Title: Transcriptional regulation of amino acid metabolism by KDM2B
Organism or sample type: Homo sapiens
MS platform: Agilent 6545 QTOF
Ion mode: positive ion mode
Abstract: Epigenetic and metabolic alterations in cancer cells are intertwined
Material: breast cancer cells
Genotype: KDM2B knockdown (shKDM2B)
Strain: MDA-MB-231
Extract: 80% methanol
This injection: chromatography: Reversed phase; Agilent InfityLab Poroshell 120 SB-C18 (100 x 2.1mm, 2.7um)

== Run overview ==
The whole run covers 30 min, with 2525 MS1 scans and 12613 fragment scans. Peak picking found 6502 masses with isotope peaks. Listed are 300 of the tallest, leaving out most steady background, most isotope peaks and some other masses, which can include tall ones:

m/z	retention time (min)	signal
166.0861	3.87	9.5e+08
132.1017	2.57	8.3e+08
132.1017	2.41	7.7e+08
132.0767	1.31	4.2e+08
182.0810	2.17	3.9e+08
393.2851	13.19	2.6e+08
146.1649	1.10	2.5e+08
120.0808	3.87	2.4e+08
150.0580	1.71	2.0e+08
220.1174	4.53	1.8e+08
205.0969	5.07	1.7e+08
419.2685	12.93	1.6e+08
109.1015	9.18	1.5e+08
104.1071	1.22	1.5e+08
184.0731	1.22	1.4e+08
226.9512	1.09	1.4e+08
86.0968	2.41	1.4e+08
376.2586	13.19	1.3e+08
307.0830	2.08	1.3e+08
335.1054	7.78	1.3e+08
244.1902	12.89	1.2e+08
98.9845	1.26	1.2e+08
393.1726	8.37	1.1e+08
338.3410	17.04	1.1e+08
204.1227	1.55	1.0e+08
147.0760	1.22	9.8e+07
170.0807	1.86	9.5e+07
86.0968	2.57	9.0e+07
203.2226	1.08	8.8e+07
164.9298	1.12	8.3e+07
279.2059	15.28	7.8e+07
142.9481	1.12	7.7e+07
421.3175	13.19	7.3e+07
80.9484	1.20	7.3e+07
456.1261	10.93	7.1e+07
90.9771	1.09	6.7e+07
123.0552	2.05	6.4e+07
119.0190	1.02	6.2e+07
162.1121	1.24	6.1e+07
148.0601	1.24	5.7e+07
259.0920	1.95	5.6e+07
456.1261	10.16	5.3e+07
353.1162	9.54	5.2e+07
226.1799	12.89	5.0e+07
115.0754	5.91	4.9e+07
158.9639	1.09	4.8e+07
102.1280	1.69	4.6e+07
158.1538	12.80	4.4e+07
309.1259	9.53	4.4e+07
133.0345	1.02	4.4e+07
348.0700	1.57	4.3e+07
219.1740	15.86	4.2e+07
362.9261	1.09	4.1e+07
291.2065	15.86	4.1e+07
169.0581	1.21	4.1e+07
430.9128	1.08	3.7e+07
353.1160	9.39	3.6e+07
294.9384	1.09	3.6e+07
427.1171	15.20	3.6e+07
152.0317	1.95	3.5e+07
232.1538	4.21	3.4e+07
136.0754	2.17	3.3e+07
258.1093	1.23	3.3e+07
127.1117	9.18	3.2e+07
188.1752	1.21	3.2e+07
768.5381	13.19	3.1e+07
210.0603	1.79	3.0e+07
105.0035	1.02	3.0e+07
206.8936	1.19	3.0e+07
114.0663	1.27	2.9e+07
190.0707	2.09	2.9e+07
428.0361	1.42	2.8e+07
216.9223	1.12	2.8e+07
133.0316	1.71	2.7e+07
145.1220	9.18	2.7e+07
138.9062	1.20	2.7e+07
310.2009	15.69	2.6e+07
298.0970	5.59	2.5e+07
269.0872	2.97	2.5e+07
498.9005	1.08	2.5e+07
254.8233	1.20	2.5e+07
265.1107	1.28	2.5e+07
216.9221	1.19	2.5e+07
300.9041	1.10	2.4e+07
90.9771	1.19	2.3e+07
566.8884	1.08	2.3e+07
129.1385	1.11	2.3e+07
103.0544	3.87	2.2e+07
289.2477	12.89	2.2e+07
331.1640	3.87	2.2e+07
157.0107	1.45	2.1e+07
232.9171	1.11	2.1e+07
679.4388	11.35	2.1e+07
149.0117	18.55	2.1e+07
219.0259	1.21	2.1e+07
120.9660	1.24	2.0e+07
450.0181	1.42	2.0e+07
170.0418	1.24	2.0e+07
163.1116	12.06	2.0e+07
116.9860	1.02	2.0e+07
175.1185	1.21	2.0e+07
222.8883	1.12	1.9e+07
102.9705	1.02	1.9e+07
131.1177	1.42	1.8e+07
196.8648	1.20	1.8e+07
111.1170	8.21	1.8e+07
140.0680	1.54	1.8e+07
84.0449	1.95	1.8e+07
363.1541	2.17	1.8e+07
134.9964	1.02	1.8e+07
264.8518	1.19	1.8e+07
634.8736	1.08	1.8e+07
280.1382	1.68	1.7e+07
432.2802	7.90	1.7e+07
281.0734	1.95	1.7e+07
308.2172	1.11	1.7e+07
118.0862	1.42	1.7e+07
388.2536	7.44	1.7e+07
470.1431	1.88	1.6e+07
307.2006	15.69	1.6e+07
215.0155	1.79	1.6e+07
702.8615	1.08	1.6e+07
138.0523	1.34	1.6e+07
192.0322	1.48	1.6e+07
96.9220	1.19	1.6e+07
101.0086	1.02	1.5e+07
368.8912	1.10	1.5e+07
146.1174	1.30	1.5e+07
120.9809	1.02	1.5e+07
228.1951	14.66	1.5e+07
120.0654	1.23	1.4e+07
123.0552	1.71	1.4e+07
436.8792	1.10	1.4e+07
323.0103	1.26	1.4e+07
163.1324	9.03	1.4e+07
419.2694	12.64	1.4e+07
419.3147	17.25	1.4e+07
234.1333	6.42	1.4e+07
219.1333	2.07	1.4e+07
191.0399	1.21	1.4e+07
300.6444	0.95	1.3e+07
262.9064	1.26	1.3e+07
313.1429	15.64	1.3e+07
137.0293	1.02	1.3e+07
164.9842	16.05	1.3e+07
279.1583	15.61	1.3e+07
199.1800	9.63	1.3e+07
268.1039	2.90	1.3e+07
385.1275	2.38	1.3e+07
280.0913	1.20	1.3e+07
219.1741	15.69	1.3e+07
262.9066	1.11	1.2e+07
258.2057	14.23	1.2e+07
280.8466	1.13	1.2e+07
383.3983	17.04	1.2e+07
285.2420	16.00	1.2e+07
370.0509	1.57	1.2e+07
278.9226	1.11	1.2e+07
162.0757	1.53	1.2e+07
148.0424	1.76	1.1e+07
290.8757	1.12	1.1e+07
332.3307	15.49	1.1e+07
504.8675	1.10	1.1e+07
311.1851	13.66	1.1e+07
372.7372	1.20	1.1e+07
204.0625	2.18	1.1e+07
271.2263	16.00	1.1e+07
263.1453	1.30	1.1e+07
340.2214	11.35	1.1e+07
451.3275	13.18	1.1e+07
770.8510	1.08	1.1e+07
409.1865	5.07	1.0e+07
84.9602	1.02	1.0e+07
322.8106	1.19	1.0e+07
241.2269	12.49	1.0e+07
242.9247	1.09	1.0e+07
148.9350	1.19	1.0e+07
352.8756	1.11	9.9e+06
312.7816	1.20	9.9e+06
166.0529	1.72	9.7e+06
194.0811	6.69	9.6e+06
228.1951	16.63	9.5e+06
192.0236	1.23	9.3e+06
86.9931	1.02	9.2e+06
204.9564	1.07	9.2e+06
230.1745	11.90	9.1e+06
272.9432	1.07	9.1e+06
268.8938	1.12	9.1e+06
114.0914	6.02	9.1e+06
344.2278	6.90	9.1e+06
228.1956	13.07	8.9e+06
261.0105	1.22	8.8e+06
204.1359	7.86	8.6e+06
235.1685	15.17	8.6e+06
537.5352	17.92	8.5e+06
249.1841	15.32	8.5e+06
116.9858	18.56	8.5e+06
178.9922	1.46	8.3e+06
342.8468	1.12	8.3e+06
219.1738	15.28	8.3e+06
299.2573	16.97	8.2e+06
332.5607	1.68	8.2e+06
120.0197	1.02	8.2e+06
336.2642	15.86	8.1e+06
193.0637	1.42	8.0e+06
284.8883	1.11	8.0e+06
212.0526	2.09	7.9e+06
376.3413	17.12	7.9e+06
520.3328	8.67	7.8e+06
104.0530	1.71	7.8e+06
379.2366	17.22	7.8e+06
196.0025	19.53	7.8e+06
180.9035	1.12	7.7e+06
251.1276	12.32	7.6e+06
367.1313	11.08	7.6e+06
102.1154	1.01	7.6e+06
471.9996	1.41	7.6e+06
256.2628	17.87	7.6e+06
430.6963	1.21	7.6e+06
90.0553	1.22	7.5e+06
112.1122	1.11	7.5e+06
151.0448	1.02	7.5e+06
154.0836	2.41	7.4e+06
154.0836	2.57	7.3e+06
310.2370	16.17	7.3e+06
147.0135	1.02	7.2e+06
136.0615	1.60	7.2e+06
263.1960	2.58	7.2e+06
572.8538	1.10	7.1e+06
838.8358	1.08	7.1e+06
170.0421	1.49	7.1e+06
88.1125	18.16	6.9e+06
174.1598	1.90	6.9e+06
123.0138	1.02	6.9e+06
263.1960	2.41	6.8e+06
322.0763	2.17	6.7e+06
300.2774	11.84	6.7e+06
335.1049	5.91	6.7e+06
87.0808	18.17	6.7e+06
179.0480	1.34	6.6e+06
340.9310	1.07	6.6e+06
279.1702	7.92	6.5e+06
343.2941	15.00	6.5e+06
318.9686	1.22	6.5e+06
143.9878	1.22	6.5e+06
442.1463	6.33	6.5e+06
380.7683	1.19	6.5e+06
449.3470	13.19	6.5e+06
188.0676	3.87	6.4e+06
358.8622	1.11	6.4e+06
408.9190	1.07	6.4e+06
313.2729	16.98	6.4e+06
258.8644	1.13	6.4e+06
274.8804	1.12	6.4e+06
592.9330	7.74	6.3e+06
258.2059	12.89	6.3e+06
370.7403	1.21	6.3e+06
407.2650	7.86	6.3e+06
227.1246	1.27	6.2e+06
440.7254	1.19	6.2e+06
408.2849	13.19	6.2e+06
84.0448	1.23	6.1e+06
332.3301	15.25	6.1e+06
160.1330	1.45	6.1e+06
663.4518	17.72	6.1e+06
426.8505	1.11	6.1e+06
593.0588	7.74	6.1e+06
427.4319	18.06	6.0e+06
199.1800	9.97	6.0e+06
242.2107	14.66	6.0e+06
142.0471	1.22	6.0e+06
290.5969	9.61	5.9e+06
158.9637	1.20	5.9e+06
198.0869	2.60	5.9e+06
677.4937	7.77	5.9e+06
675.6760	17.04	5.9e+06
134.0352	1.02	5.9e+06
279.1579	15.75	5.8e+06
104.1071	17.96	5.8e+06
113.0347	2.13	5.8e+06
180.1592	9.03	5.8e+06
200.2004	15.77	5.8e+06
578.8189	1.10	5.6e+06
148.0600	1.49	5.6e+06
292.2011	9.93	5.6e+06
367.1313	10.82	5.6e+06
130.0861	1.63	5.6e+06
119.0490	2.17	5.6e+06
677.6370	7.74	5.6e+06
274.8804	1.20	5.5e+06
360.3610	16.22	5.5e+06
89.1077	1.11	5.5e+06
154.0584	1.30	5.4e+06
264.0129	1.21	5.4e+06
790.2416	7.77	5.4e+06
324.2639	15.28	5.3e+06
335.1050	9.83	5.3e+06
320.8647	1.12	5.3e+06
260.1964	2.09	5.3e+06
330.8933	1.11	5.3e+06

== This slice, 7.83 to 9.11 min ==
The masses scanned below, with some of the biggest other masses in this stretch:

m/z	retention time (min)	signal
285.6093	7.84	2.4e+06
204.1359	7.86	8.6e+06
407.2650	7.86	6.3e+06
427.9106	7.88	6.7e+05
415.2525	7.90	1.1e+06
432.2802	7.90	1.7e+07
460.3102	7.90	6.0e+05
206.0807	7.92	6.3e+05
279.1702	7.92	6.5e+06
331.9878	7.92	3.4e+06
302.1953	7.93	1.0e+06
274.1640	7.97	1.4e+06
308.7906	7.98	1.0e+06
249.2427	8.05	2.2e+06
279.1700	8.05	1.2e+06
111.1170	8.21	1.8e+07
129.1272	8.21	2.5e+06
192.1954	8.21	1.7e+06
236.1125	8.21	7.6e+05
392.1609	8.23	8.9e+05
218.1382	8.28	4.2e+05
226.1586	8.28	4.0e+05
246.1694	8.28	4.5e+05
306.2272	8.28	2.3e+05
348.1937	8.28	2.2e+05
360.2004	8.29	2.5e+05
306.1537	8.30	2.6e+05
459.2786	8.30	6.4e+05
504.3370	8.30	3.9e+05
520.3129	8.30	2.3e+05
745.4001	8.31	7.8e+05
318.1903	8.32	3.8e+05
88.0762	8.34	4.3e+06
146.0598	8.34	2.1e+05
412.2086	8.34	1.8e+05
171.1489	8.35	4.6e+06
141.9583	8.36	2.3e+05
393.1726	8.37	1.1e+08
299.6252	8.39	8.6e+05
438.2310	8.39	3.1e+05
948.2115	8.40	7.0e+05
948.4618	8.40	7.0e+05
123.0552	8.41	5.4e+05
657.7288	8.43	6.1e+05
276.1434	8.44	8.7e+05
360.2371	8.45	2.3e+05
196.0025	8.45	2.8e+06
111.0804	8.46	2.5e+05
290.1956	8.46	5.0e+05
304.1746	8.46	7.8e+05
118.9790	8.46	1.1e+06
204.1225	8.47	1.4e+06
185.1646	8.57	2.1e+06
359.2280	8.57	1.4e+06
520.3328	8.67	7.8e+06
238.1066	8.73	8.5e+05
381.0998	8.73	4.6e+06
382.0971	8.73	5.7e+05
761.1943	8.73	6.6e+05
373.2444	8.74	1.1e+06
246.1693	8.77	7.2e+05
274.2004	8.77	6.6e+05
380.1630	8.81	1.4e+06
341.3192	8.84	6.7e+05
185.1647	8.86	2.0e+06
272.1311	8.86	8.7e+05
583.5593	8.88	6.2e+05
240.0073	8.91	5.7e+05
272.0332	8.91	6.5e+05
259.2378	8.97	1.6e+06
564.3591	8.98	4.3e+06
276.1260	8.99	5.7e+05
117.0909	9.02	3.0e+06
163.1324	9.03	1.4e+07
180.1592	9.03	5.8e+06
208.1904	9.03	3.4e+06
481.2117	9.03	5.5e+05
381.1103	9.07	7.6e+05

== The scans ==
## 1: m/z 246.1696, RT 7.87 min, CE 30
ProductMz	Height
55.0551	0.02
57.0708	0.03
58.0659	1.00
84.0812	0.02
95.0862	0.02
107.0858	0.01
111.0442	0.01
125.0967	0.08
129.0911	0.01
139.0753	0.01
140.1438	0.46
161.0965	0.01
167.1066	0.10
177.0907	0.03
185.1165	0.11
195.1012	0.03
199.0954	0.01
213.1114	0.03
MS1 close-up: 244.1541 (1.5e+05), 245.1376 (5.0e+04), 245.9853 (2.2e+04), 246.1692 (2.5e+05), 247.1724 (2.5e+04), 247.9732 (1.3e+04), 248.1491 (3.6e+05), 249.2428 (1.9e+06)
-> The ion is C12H24NO4+.
Fragment ions: 167.1066: C10H15O2+; 140.1438: C9H18N+; 125.0967: C8H13O+; 58.0659: C3H8N+

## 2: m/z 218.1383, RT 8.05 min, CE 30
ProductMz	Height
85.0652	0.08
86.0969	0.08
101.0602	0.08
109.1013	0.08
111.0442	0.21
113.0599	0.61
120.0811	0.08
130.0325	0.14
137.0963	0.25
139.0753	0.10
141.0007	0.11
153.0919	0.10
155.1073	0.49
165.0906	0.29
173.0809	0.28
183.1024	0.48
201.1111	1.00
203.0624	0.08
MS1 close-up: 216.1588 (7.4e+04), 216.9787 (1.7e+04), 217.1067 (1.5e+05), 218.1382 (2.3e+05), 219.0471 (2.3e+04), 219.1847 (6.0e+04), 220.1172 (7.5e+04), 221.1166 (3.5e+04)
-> Ion C10H20NO4+, likely [M+NH4]+ of C10H16O4; structure open.
Fragment ions: 183.1024: C10H15O3+ loss of H2O + NH3; 173.0809: C8H13O4+ loss of C2H7N; 165.0906: C10H13O2+ loss of 2 H2O + NH3; 155.1073: C9H15O2+ loss of CH5NO2; 153.0919: C9H13O2+; 139.0753: C8H11O2+; 137.0963: C9H13O+; 113.0599: C6H9O2+; 111.0442: C6H7O2+; 109.1013: C8H13+; 101.0602: C5H9O2+; 85.0652: C5H9O+
Candidates for C10H16O4 [M+NH4]+, with the chance of each: Camphoric acid, CC1(C(=O)O)CCC(C(=O)O)C1(C)C 0.36; 5,7-dioxodecanoic acid, CCCC(=O)CC(=O)CCCC(=O)O 0.05; 2-[1-(carboxymethyl)cyclohexyl]acetic acid, O=C(O)CC1(CC(=O)O)CCCCC1 0.03; none of these 0.56

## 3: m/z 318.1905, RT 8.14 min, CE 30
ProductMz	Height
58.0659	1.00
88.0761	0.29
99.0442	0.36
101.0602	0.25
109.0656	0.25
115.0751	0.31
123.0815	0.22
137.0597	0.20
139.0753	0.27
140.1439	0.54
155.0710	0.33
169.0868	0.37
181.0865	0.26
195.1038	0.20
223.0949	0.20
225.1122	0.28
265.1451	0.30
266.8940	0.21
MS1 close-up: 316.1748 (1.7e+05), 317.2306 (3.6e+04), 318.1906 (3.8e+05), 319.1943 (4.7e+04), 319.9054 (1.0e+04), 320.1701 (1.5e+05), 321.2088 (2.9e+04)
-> Tentative composition C15H28NO6+.
Fragment ions: 265.1451: C15H21O4+ loss of 2 H2O + NH3; 225.1122: C12H17O4+; 169.0868: C9H13O3+; 155.0710: C8H11O3+; 140.1439: C9H18N+; 139.0753: C8H11O2+; 137.0597: C8H9O2+; 123.0815: C8H11O+; 115.0751: C6H11O2+; 109.0656: C7H9O+; 101.0602: C5H9O2+; 99.0442: C5H7O2+; 88.0761: C4H10NO+; 58.0659: C3H8N+
Candidates for C15H27NO6 [M+H]+, with the chance of each: CC1(C)OC2OC(COCCCN)C3OC(C)(C)OC3C2O1 0.12; none of these 0.88

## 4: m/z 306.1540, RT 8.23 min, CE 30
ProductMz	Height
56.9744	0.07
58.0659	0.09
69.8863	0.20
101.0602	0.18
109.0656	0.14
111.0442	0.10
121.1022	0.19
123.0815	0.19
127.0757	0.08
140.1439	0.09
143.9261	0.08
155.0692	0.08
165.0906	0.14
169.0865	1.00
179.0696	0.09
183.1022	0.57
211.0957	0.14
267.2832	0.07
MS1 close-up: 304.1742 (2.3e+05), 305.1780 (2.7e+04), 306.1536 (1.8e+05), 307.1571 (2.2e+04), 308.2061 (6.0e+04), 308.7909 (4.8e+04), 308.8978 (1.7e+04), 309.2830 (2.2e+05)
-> Ion C13H24NO7+, likely [M+NH4]+ of C13H20O7; structure open.
Fragment ions: 183.1022: C10H15O3+; 169.0865: C9H13O3+; 165.0906: C10H13O2+; 127.0757: C7H11O2+; 123.0815: C8H11O+; 121.1022: C9H13+; 111.0442: C6H7O2+; 109.0656: C7H9O+; 101.0602: C5H9O2+

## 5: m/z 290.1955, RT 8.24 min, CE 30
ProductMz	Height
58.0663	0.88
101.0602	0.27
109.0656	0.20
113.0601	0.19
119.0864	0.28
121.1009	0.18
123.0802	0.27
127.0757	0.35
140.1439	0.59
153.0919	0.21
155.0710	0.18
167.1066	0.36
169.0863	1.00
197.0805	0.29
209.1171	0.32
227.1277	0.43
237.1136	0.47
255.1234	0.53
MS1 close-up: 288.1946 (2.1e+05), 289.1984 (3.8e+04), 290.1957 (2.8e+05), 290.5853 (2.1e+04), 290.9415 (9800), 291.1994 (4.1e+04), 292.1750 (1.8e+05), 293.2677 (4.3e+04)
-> Tentative composition C14H28NO5+. A better scan would help confirm this.

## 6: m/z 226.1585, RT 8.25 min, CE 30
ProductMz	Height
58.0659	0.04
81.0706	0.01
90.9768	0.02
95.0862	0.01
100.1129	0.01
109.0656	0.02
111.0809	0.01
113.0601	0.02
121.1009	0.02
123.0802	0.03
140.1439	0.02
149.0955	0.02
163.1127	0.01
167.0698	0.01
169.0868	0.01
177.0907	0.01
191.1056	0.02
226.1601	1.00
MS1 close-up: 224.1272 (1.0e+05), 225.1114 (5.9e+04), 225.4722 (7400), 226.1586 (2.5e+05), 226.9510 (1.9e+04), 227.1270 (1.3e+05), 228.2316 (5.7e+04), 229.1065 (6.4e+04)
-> Tentative composition C16H20N+. A better scan would help confirm this.

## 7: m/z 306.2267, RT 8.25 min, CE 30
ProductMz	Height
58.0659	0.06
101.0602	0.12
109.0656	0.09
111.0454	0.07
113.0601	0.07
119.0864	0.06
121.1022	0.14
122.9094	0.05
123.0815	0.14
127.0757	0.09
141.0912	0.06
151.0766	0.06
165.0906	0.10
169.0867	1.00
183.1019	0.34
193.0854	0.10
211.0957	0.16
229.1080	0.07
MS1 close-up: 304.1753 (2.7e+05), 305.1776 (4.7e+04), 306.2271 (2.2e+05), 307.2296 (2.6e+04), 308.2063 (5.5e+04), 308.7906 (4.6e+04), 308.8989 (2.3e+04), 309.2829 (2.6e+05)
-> Low-mass fragments fit 119.0864 C9H11+, 101.0602 C5H9O2+. Ranked ion formulas (unconfirmed): C15H32NO5+, score 0.17. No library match.

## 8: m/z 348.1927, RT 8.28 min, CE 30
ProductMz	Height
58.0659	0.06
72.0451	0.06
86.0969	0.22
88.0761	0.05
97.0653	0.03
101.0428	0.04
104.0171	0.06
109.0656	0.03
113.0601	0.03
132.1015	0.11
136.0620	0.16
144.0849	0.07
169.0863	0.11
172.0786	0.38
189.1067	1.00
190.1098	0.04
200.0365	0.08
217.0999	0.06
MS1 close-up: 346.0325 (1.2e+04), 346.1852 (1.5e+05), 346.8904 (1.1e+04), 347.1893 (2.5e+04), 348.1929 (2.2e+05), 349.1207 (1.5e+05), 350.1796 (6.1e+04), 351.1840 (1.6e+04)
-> Low-mass fragments fit 136.0620 C5H6N5+, 86.0969 C5H12N+, 72.0451 C3H6NO+. Formula: undetermined. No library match.

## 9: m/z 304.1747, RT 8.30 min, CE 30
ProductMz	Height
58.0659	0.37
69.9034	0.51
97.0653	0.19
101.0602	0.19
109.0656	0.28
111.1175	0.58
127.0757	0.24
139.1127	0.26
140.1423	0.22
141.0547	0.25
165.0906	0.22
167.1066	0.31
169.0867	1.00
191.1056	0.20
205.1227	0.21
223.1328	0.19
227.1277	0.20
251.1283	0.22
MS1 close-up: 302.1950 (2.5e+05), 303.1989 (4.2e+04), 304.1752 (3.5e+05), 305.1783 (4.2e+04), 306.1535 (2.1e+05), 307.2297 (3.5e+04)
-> Tentative composition C14H26NO6+.
Fragment ions: 251.1283: C14H19O4+ loss of 2 H2O + NH3; 227.1277: C12H19O4+ loss of C2H7NO2; 223.1328: C13H19O3+; 205.1227: C13H17O2+; 169.0867: C9H13O3+; 167.1066: C10H15O2+; 165.0906: C10H13O2+; 141.0547: C7H9O3+; 139.1127: C9H15O+; 127.0757: C7H11O2+; 111.1175: C8H15+; 109.0656: C7H9O+; 101.0602: C5H9O2+; 97.0653: C6H9O+; 58.0659: C3H8N+

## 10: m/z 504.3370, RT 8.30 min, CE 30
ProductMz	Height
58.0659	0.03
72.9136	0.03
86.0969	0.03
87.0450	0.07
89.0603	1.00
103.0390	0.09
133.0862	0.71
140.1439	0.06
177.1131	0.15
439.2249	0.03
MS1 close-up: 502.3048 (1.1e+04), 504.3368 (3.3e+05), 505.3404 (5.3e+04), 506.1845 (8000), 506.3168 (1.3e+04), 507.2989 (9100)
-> Tentatively CCOCCOCCOCCOCCOCCOCCOCCOCCOCCOCCO (C22H46O11, [M+NH4]+). Likely class: Organooxygen compounds.
Fragment ions: 177.1131: C8H17O4+; 133.0862: C6H13O3+; 103.0390: C4H7O3+; 89.0603: C4H9O2+; 87.0450: C4H7O2+
Candidates for C22H46O11 [M+NH4]+, with the chance of each: CCOCCOCCOCCOCCOCCOCCOCCOCCOCCOCCO 0.62; OCCOCCOCCOCCOCCCCOCCOCCOCCOCCOCCO 0.03; none of these 0.35

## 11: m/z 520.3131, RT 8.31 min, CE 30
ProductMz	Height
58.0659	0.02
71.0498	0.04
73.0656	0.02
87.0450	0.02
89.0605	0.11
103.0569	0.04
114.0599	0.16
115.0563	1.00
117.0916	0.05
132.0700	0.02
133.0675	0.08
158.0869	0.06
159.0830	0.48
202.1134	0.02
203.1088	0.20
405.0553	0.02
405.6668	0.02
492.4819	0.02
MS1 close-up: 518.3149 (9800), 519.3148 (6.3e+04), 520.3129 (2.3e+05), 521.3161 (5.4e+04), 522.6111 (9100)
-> Low-mass fragments fit 117.0916 C6H13O2+, 89.0605 C4H9O2+. Formula: undetermined. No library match.

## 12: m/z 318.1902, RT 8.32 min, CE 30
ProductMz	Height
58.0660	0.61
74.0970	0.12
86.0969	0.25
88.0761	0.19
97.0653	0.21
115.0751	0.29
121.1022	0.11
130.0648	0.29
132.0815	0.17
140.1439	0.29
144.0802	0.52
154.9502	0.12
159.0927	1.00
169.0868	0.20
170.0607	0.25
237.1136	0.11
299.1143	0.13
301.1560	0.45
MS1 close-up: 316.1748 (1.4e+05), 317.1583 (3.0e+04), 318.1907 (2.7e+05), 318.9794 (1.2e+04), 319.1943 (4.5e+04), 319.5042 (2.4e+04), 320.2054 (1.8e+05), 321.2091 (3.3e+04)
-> Tentative composition C15H28NO6+. A better scan would help confirm this.
Fragment ions: 237.1136: C13H17O4+; 170.0607: C11H8NO+; 169.0868: C9H13O3+; 144.0802: C10H10N+; 140.1439: C9H18N+; 132.0815: C9H10N+; 130.0648: C9H8N+; 121.1022: C9H13+; 115.0751: C6H11O2+; 97.0653: C6H9O+; 88.0761: C4H10NO+; 86.0969: C5H12N+; 74.0970: C4H12N+; 58.0660: C3H8N+

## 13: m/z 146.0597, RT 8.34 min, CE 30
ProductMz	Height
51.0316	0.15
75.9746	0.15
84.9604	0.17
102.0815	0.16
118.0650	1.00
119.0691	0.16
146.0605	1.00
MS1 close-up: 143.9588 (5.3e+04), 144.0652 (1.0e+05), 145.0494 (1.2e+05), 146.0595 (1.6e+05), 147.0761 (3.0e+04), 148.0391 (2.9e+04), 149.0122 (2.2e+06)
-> The ion is C9H8NO+.
Fragment ions: 146.0605: precursor; 118.0650: C8H8N+ loss of CO

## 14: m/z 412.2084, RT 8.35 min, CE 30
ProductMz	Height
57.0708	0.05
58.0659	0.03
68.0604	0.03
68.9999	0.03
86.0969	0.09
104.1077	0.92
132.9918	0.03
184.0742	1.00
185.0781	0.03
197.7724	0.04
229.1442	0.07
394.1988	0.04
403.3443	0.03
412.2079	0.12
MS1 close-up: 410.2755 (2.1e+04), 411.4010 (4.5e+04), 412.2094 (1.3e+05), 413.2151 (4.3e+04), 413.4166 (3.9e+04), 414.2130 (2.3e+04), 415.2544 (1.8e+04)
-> Tentatively the lipid LPC 9:1;O (C17H34NO8P, [M+H]+).
Fragment ions: 412.2079: precursor; 229.1442: C12H21O4+; 184.0742: C5H15NO4P+; 104.1077: C5H14NO+; 86.0969: C5H12N+; 57.0708: C4H9+

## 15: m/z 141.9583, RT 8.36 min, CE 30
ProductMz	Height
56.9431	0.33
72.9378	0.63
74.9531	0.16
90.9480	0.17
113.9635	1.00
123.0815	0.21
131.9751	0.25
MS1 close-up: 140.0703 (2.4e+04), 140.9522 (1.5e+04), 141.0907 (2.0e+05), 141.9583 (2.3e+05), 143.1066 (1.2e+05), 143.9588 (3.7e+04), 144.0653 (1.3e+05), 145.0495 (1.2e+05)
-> Reads as inorganic or metal-containing ion.

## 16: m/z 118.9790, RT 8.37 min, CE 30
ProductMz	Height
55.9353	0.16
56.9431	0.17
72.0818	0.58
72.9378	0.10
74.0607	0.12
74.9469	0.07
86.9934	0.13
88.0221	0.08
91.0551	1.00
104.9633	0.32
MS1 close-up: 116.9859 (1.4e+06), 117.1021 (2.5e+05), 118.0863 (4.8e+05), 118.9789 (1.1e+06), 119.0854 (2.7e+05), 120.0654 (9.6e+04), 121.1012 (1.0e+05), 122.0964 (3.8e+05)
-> Reads as inorganic or metal-containing ion. A better scan would help confirm this.

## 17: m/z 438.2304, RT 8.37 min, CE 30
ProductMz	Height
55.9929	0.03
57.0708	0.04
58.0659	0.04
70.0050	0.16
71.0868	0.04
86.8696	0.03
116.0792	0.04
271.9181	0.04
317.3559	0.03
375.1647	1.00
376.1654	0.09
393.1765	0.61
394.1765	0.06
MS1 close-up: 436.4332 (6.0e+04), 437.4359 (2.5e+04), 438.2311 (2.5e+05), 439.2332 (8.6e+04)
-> Tentative composition C17H37NNaO10+. This ion alone may not settle the call.

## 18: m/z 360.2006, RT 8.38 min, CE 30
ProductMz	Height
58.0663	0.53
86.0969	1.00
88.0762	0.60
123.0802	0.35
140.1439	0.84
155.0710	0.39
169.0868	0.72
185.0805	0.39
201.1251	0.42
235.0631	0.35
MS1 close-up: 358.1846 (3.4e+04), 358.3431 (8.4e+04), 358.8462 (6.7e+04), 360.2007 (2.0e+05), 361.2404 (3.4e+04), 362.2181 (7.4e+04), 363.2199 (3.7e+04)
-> Tentative composition C17H30NO7+. A better scan would help confirm this.
Fragment ions: 185.0805: C9H13O4+; 169.0868: C9H13O3+; 155.0710: C8H11O3+; 140.1439: C9H18N+; 123.0802: C8H11O+; 88.0762: C4H10NO+; 86.0969: C5H12N+; 58.0663: C3H8N+

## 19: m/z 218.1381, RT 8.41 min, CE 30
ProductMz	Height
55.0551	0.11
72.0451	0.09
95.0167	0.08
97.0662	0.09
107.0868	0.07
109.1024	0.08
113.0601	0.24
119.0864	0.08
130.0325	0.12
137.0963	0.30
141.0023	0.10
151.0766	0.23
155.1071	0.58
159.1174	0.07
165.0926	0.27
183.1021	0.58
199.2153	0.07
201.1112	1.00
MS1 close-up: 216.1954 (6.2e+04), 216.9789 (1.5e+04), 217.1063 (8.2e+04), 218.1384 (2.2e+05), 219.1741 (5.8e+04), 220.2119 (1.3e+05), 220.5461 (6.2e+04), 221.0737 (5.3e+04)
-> Ion C10H20NO4+, likely [M+NH4]+ of C10H16O4; structure open.
Fragment ions: 183.1021: C10H15O3+ loss of H2O + NH3; 155.1071: C9H15O2+ loss of CH5NO2; 151.0766: C9H11O2+; 137.0963: C9H13O+; 119.0864: C9H11+; 113.0601: C6H9O2+; 109.1024: C8H13+; 107.0868: C8H11+; 55.0551: C4H7+
Candidates for C10H16O4 [M+NH4]+, with the chance of each: Camphoric acid, CC1(C(=O)O)CCC(C(=O)O)C1(C)C 0.36; 5,7-dioxodecanoic acid, CCCC(=O)CC(=O)CCCC(=O)O 0.05; 2-[1-(carboxymethyl)cyclohexyl]acetic acid, O=C(O)CC1(CC(=O)O)CCCCC1 0.03; none of these 0.56

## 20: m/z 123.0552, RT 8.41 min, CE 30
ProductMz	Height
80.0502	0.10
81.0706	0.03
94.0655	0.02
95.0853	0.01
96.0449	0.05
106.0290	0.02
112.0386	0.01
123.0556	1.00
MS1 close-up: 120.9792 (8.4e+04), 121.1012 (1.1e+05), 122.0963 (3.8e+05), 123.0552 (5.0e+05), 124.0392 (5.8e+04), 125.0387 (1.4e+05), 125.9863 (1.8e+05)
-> Tentatively Nicotinamide, NC(=O)c1cccnc1 or a related isomer (C6H6N2O, [M+H]+). Likely class: Pyridines and derivatives.
Fragment ions: 123.0556: precursor; 106.0290: C6H4NO+ loss of NH3; 96.0449: C5H6NO+ loss of HCN; 80.0502: C5H6N+ loss of HNCO
Candidates for C6H6N2O [M+H]+, with the chance of each: Nicotinamide, NC(=O)c1cccnc1 0.33; Isonicotinamide, NC(=O)c1ccncc1 0.18; none of these 0.49

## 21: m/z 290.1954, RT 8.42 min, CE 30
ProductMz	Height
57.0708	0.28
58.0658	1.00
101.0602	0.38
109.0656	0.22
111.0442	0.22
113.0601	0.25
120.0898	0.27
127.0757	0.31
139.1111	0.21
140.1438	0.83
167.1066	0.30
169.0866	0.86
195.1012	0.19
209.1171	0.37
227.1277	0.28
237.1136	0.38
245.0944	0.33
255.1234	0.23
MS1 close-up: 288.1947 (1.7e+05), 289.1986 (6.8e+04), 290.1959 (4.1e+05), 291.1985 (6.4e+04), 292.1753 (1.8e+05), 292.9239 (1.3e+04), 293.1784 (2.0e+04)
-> Tentative composition C14H28NO5+. A better scan would help confirm this.
Fragment ions: 227.1277: C12H19O4+; 209.1171: C12H17O3+; 195.1012: C11H15O3+; 140.1438: C9H18N+; 127.0757: C7H11O2+; 113.0601: C6H9O2+; 111.0442: C6H7O2+; 109.0656: C7H9O+; 101.0602: C5H9O2+; 58.0658: C3H8N+; 57.0708: C4H9+

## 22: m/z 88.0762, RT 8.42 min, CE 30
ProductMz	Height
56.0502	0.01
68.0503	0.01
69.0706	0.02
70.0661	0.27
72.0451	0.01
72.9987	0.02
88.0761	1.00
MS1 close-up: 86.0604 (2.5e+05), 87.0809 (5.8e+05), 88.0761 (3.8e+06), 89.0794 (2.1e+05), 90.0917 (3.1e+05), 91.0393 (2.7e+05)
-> The ion is C4H10NO+.
Fragment ions: 88.0761: precursor; 70.0661: C4H8N+ loss of H2O
Candidates, with the chance of each: Diethanolamine, OCCNCCO as [M+H-H2O]+ 0.28; 1,2-dimethylaziridin-2-ol, CN1CC1(C)O as [M+H]+ 0.05; 2-(1-Aziridinyl)ethanol, OCCN1CC1 as [M+H]+ 0.04; none of these 0.63

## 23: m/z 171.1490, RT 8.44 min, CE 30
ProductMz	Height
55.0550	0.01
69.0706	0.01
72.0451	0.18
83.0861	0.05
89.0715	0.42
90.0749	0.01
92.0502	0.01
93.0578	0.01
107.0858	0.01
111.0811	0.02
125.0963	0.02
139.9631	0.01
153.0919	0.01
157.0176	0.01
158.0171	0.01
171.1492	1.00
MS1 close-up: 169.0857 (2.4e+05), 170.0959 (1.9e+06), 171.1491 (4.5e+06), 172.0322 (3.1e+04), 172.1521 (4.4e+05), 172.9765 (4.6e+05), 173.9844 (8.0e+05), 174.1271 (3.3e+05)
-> Tentatively 3-Cyclohexyl-1,1-dimethylurea, CN(C)C(=O)NC1CCCCC1 (C9H18N2O, [M+H]+).
Fragment ions: 171.1492: precursor; 125.0963: C8H13O+ loss of CH6N2; 111.0811: C7H11O+ loss of C2H8N2; 89.0715: C3H9N2O+ loss of C6H10; 83.0861: C6H11+ loss of C3H8N2O; 72.0451: C3H6NO+ loss of C6H13N
Candidates for C9H18N2O [M+H]+, with the chance of each: 3-Cyclohexyl-1,1-dimethylurea, CN(C)C(=O)NC1CCCCC1 0.66; none of these 0.34

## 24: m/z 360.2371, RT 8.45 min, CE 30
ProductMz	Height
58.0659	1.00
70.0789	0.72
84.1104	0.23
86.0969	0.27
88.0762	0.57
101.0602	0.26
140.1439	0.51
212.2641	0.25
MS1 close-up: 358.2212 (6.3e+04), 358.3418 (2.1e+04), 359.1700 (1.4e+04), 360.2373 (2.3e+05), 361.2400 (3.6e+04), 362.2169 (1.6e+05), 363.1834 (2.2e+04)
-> Tentative composition C18H34NO6+.
Fragment ions: 140.1439: C9H18N+; 101.0602: C5H9O2+; 88.0762: C4H10NO+; 86.0969: C5H12N+; 58.0659: C3H8N+
Candidates for C18H33NO6 [M+H]+, with the chance of each: CN(C)CCCOC1(C)C(C2COC(C)(C)O2)OC2OC(C)(C)OC21 0.20; CN(C)CCCOC1(C)OC(C)(C)OC1C1CC2OC(C)(C)OC2O1 0.04; none of these 0.76

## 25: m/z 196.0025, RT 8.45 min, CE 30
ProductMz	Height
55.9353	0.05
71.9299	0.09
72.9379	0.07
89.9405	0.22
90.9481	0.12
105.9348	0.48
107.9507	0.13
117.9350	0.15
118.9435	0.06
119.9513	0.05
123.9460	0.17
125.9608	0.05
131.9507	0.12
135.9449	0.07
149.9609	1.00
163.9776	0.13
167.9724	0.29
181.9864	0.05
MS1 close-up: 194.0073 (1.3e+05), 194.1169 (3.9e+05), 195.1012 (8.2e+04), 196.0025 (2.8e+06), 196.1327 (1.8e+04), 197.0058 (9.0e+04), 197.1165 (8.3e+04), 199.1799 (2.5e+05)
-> Reads as inorganic or metal-containing ion.

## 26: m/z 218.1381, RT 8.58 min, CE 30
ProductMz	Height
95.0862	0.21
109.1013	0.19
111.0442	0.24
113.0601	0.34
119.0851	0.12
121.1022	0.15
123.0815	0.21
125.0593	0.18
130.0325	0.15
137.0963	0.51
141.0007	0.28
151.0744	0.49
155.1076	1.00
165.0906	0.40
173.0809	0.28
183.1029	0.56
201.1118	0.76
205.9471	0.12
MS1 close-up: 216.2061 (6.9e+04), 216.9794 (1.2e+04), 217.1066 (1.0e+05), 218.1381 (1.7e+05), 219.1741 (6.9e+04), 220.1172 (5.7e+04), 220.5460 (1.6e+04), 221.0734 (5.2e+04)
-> Ion C10H20NO4+, likely [M+NH4]+ of C10H16O4; structure open.
Fragment ions: 201.1118: C10H17O4+ loss of NH3; 183.1029: C10H15O3+ loss of H2O + NH3; 173.0809: C8H13O4+ loss of C2H7N; 165.0906: C10H13O2+ loss of 2 H2O + NH3; 155.1076: C9H15O2+ loss of CH5NO2; 137.0963: C9H13O+; 125.0593: C7H9O2+; 123.0815: C8H11O+; 121.1022: C9H13+; 119.0851: C9H11+; 113.0601: C6H9O2+; 111.0442: C6H7O2+; 109.1013: C8H13+; 95.0862: C7H11+

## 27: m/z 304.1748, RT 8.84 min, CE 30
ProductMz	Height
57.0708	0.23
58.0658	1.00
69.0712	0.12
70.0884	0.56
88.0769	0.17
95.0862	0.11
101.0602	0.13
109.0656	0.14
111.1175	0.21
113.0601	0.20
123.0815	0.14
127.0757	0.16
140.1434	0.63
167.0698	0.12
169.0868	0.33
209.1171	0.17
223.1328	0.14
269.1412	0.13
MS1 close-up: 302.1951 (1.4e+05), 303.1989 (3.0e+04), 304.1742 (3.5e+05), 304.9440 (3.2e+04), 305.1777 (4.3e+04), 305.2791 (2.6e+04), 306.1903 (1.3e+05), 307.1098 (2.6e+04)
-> Tentative composition C14H26NO6+.
Fragment ions: 223.1328: C13H19O3+; 209.1171: C12H17O3+; 169.0868: C9H13O3+; 127.0757: C7H11O2+; 123.0815: C8H11O+; 113.0601: C6H9O2+; 111.1175: C8H15+; 109.0656: C7H9O+; 101.0602: C5H9O2+; 95.0862: C7H11+; 57.0708: C4H9+

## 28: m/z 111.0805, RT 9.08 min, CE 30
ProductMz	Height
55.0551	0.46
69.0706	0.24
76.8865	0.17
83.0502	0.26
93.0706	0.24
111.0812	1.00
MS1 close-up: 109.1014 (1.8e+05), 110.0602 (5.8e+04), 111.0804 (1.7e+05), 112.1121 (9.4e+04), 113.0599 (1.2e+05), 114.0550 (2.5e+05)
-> Ion C7H11O+, likely [M+H]+ of C7H10O; structure open.
Fragment ions: 111.0812: precursor; 93.0706: C7H9+ loss of H2O; 83.0502: C5H7O+ loss of C2H4; 69.0706: C5H9+ loss of C2H2O; 55.0551: C4H7+ loss of C3H4O

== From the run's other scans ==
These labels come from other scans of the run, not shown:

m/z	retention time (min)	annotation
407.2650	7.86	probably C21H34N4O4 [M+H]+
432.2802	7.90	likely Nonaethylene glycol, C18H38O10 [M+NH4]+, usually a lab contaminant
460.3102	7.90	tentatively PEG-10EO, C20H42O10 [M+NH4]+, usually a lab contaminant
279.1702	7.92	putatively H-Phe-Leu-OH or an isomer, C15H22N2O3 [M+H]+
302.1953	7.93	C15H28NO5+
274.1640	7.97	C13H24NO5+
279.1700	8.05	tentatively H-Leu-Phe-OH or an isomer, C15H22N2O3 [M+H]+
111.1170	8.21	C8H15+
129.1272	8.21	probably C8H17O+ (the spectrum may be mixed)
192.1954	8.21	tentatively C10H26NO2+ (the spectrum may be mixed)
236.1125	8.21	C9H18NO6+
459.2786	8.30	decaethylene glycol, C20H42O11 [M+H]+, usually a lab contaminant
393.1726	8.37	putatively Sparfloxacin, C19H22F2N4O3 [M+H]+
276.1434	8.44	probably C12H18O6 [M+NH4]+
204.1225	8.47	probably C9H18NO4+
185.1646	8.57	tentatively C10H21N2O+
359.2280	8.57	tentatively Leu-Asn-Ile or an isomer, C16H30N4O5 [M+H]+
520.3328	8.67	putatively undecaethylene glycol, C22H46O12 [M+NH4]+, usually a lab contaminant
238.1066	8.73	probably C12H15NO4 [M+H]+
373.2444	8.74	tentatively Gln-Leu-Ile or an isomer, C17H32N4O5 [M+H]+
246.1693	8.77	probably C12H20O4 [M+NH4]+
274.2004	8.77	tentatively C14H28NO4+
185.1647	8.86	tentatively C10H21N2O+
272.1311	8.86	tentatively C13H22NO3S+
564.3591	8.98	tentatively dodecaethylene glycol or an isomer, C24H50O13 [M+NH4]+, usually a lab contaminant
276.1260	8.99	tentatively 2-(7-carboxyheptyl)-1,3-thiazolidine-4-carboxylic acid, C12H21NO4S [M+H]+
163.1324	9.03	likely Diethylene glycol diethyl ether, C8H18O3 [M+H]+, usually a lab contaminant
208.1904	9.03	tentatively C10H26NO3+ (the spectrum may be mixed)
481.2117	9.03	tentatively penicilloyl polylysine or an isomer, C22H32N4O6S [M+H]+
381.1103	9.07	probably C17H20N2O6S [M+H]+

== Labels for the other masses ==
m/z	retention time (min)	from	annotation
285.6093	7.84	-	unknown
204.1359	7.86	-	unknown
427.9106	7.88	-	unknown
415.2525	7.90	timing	probably [M+H]+ of the molecule that gives 432.2802 (likely Nonaethylene glycol), usually a lab contaminant
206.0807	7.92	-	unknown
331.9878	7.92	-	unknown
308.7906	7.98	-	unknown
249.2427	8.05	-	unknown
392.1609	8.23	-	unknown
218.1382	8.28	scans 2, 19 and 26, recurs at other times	probably C10H16O4 [M+NH4]+ (perhaps background, or a peak's tail)
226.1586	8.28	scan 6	tentatively C16H20N+
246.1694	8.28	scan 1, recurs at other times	C12H24NO4+ (perhaps background, or a peak's tail)
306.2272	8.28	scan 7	unknown
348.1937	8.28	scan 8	unknown
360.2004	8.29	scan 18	tentatively C17H30NO7+
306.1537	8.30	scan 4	probably C13H20O7 [M+NH4]+
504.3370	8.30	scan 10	tentatively CCOCCOCCOCCOCCOCCOCCOCCOCCOCCOCCO, C22H46O11 [M+NH4]+, usually a lab contaminant
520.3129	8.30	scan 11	unknown
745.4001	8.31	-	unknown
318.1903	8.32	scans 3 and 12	tentatively C15H28NO6+
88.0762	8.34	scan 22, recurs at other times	C4H10NO+ (perhaps background, or a peak's tail)
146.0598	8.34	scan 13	C9H8NO+
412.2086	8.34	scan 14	tentatively LPC 9:1;O, C17H34NO8P [M+H]+
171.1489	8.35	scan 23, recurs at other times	tentatively 3-Cyclohexyl-1,1-dimethylurea, C9H18N2O [M+H]+ (perhaps background, or a peak's tail)
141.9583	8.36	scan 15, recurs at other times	probably an inorganic or metal-containing ion (perhaps background, or a peak's tail)
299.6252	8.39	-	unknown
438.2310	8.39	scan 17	tentatively C17H37NNaO10+
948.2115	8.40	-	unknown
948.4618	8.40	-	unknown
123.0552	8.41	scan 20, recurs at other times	tentatively Nicotinamide or an isomer, C6H6N2O [M+H]+ (perhaps background, or a peak's tail)
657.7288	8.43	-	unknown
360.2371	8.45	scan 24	tentatively C18H34NO6+
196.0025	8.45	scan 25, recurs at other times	probably an inorganic or metal-containing ion (perhaps background, or a peak's tail)
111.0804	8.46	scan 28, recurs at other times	probably C7H10O [M+H]+ (perhaps background, or a peak's tail)
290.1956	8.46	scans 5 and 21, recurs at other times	tentatively C14H28NO5+ (perhaps background, or a peak's tail)
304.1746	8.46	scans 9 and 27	tentatively C14H26NO6+
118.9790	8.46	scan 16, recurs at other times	probably an inorganic or metal-containing ion (perhaps background, or a peak's tail)
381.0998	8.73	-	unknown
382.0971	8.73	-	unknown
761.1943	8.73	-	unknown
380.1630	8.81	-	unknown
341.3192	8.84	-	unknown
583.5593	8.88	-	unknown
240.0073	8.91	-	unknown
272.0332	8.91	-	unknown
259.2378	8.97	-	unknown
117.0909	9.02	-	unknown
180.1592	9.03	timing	probably [M+NH4]+ of the molecule that gives 163.1324 (likely Diethylene glycol diethyl ether), usually a lab contaminant

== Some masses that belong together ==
- At 7.90 min, 2 masses probably come from one molecule, likely Nonaethylene glycol (C18H38O10), usually a lab contaminant: 432.2802 [M+NH4]+ and 415.2525 [M+H]+.
- At 9.03 min, 2 masses probably come from one molecule, likely Diethylene glycol diethyl ether (C8H18O3), usually a lab contaminant: 163.1324 [M+H]+ and 180.1592 [M+NH4]+.